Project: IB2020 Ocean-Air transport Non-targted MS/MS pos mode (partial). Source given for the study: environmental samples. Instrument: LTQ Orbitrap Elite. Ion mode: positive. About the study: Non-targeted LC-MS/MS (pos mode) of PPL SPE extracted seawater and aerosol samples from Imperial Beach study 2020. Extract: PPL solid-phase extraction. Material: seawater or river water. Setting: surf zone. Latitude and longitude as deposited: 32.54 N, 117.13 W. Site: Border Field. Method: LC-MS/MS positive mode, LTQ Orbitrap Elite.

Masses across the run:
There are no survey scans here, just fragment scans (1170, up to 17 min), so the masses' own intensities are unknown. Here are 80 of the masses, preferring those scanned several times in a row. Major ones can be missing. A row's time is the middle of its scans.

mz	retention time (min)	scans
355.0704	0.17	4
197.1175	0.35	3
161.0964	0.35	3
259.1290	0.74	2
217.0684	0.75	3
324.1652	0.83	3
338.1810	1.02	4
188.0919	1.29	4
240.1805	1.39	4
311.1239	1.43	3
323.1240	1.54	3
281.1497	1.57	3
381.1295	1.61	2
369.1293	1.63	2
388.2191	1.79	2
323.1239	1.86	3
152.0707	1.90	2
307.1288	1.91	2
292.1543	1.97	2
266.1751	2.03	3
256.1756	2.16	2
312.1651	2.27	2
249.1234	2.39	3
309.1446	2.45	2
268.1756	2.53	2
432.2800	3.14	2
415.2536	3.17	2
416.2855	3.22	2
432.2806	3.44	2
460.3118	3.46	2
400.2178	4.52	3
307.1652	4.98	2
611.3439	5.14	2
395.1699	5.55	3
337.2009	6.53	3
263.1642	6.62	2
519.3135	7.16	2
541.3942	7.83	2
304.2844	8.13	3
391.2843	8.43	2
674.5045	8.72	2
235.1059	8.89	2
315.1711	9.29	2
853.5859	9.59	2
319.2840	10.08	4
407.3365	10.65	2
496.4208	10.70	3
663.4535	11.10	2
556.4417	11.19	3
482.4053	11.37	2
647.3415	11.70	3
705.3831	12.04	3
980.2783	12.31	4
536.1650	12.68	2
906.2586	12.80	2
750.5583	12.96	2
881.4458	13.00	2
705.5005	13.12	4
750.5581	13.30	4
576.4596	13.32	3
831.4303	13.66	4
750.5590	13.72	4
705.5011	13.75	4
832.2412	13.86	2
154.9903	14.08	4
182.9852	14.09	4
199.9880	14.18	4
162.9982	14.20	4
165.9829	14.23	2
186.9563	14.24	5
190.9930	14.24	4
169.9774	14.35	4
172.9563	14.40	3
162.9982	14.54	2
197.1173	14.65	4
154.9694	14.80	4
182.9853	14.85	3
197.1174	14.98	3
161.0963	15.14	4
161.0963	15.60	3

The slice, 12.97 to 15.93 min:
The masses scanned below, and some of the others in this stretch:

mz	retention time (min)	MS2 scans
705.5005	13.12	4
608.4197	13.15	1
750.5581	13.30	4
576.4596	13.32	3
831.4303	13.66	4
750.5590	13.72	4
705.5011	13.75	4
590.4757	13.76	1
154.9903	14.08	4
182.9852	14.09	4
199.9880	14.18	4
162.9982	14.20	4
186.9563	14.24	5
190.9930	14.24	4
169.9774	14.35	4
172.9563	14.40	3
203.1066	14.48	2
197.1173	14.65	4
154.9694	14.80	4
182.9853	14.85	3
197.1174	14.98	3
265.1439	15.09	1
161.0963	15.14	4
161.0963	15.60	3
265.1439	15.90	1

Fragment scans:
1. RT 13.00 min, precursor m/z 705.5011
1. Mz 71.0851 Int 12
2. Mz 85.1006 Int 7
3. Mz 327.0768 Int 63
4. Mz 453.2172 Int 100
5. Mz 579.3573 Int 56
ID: Tentative composition C45H70O4P+. Likely class: Organic phosphoric acids and derivatives.
Peak assignments: 71.0851 = C5H11+; 85.1006 = C6H13+; 327.0768 = C18H16O4P+; 453.2172 = C27H34O4P+; 579.3573 = C36H52O4P+
Structure candidates for C45H69O4P [M+H]+, most likely first: tris(2-nonylphenyl) phosphate, CCCCCCCCCc1ccccc1OP(=O)(Oc1ccccc1CCCCCCCCC)Oc1ccccc1CCCCCCCCC, p=0.09; tris[2-(7-methyloctyl)phenyl] phosphate, CC(C)CCCCCCc1ccccc1OP(=O)(Oc1ccccc1CCCCCCC(C)C)Oc1ccccc1CCCCCCC(C)C, p=0.07; tris(4-nonylphenyl) phosphate, CCCCCCCCCc1ccc(OP(=O)(Oc2ccc(CCCCCCCCC)cc2)Oc2ccc(CCCCCCCCC)cc2)cc1, p=0.07; CCCCCCC(C)(C)c1ccc(OP(=O)(Oc2ccc(C(C)(C)CCCCCC)cc2)Oc2ccc(C(C)(C)CCCCCC)cc2)cc1 (in silico), p=0.04; none of these, p=0.73

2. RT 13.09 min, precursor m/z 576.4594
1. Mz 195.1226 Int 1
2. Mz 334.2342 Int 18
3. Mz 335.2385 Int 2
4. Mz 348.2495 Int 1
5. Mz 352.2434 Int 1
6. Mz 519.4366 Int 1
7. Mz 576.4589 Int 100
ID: C33H63NNaO5+; most likely C33H63NO5 as [M+Na]+. No structure assigned.
Peak assignments: 195.1226 = C8H19O5+; 334.2342 = C18H33NNaO3+; 348.2495 = C19H35NNaO3+; 352.2434 = C18H35NNaO4+; 519.4366 = C31H60NaO4+; 576.4589 = precursor
Structure candidates for C33H63NO5 [M+Na]+, most likely first: Topostin B-553, CCCCCCCCCCCCCC(CC(=O)NCC(=O)O)OC(=O)CCCCCCCCCCCC(C)C, p=0.29; NAGly 15:0/16:0, CCCCCCCCCCCCCCC(=O)OC(CCCCCCCC)CCCCCCC(=O)NCC(=O)O, p=0.26; CC(C)CCCCCCCCCCCC(=O)OC(CCCCCCCCCCC(C)C)CC(=O)NCC(=O)O, p=0.08; CC(C)CCCCCCCCCCCC(CC(=O)NCC(=O)O)OC(=O)CCCCCCCCCCC(C)C, p=0.05; none of these, p=0.32

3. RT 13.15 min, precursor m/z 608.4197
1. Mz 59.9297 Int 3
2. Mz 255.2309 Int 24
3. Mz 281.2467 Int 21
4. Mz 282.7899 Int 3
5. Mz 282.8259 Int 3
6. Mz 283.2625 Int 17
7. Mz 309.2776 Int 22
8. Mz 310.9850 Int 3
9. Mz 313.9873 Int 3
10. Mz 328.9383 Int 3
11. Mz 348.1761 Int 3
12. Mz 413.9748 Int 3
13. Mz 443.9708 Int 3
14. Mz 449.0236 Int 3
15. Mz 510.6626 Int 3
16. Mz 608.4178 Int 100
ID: Candidate ion formulas, none certain: C31H64NO6P2+, score 0.56. Top candidate: [M+H]+ of C31H63NO6P2. Assuming C31H64NO6P2+: fragment formulas: 309.2776 C20H37O2+, 283.2625 C18H35O2+, 281.2467 C18H33O2+, 255.2309 C16H31O2+. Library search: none.

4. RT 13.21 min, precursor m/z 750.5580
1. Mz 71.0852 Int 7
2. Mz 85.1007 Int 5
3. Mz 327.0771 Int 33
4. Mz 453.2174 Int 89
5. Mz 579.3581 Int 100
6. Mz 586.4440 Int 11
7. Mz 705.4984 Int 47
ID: Precursor loses C2H7N to 705.4984. Fragments with one fitting formula: 85.1007 C6H13+, 71.0852 C5H11+. Formula: undetermined. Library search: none.

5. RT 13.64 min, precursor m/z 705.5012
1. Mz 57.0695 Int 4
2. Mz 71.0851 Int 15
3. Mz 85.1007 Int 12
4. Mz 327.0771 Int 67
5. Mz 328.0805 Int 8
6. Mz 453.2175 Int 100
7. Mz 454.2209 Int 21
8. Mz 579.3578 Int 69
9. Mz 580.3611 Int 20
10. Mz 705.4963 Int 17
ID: C45H70O4P+; most likely C45H69O4P as [M+H]+. No structure assigned. Likely class: Organic phosphoric acids and derivatives.
Peak assignments: 57.0695 = C4H9+; 71.0851 = C5H11+; 85.1007 = C6H13+; 327.0771 = C18H16O4P+; 453.2175 = C27H34O4P+; 579.3578 = C36H52O4P+; 705.4963 = precursor
Structure candidates for C45H69O4P [M+H]+, most likely first: tris(4-nonylphenyl) phosphate, CCCCCCCCCc1ccc(OP(=O)(Oc2ccc(CCCCCCCCC)cc2)Oc2ccc(CCCCCCCCC)cc2)cc1, p=0.09; tris(2-nonylphenyl) phosphate, CCCCCCCCCc1ccccc1OP(=O)(Oc1ccccc1CCCCCCCCC)Oc1ccccc1CCCCCCCCC, p=0.08; tris[2-(7-methyloctyl)phenyl] phosphate, CC(C)CCCCCCc1ccccc1OP(=O)(Oc1ccccc1CCCCCCC(C)C)Oc1ccccc1CCCCCCC(C)C, p=0.04; none of these, p=0.79

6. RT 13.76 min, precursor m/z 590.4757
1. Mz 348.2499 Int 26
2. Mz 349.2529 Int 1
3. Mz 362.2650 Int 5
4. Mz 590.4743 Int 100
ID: C34H65NNaO5+; most likely C34H65NO5 as [M+Na]+. No structure assigned. Likely class: Carboxylic acids and derivatives.
Peak assignments: 348.2499 = C19H35NNaO3+; 362.2650 = C20H37NNaO3+; 590.4743 = precursor

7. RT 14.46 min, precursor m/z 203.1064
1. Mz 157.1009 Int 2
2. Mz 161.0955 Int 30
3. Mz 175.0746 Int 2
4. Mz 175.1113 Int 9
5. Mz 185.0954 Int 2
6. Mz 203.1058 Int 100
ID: Composition C13H15O2+; not identified further.
Peak assignments: 157.1009 = C12H13+; 161.0955 = C11H13O+; 175.0746 = C11H11O2+; 175.1113 = C12H15O+; 185.0954 = C13H13O+; 203.1058 = precursor

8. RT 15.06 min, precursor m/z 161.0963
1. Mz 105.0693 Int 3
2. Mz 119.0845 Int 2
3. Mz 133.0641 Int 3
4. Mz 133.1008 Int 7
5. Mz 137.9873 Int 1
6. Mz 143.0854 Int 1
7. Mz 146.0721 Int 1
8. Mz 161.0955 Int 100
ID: Composition C11H13O+; not identified further.
Peak assignments: 105.0693 = C8H9+; 119.0845 = C9H11+; 133.0641 = C9H9O+; 133.1008 = C10H13+; 143.0854 = C11H11+; 146.0721 = C10H10O+•; 161.0955 = precursor

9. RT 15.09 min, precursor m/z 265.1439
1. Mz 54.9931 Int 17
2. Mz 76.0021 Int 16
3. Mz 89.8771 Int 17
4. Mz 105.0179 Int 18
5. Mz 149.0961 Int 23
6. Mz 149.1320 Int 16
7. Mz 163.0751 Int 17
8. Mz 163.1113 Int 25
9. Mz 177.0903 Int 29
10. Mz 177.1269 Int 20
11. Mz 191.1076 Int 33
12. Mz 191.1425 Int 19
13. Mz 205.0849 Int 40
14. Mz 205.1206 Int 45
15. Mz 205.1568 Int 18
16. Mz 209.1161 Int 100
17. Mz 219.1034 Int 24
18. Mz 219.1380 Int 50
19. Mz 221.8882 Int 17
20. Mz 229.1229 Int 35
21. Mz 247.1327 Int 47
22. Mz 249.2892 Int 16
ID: Composition C15H21O4+; not identified further.
Peak assignments: 105.0179 = C3H5O4+; 149.0961 = C10H13O+; 149.1320 = C11H17+; 163.0751 = C10H11O2+; 163.1113 = C11H15O+; 177.0903 = C11H13O2+; 177.1269 = C12H17O+; 191.1425 = C13H19O+; 205.0849 = C12H13O3+; 209.1161 = C12H17O3+; 219.1380 = C14H19O2+; 247.1327 = C15H19O3+

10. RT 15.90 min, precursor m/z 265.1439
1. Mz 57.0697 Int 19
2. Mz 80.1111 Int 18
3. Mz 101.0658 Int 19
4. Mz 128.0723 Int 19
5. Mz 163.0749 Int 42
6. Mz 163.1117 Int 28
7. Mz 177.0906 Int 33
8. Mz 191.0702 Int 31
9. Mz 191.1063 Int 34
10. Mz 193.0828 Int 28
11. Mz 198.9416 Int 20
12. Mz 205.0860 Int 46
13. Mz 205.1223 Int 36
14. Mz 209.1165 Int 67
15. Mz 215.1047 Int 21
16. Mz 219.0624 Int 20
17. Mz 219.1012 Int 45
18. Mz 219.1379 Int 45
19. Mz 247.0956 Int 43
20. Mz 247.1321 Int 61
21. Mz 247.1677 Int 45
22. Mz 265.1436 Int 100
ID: Composition C15H21O4+; not identified further.
Peak assignments: 57.0697 = C4H9+; 163.0749 = C10H11O2+; 163.1117 = C11H15O+; 177.0906 = C11H13O2+; 191.0702 = C11H11O3+; 191.1063 = C12H15O2+; 205.0860 = C12H13O3+; 205.1223 = C13H17O2+; 209.1165 = C12H17O3+; 219.1012 = C13H15O3+; 219.1379 = C14H19O2+; 247.1321 = C15H19O3+; 265.1436 = precursor

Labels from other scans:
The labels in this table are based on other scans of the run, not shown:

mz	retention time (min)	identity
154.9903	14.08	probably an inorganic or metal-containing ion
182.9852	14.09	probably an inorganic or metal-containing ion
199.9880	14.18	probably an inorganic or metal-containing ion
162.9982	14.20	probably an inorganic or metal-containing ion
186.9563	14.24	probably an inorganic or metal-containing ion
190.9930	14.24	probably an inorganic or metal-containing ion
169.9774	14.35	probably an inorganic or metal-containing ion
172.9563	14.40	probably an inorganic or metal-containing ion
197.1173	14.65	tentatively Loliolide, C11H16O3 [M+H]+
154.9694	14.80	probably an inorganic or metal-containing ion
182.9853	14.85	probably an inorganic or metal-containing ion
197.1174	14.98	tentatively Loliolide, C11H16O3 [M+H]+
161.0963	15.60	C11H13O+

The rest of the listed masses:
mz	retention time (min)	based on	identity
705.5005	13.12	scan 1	tentatively C45H70O4P+
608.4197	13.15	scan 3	unassigned
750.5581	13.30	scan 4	unassigned
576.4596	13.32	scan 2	probably C33H63NO5 [M+Na]+
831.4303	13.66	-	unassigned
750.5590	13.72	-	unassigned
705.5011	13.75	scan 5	probably C45H69O4P [M+H]+
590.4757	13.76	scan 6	probably C34H65NO5 [M+Na]+
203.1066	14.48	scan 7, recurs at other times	C13H15O2+ (perhaps background, or a peak's tail)
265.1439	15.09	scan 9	C15H21O4+
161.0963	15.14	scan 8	C11H13O+
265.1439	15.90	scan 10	C15H21O4+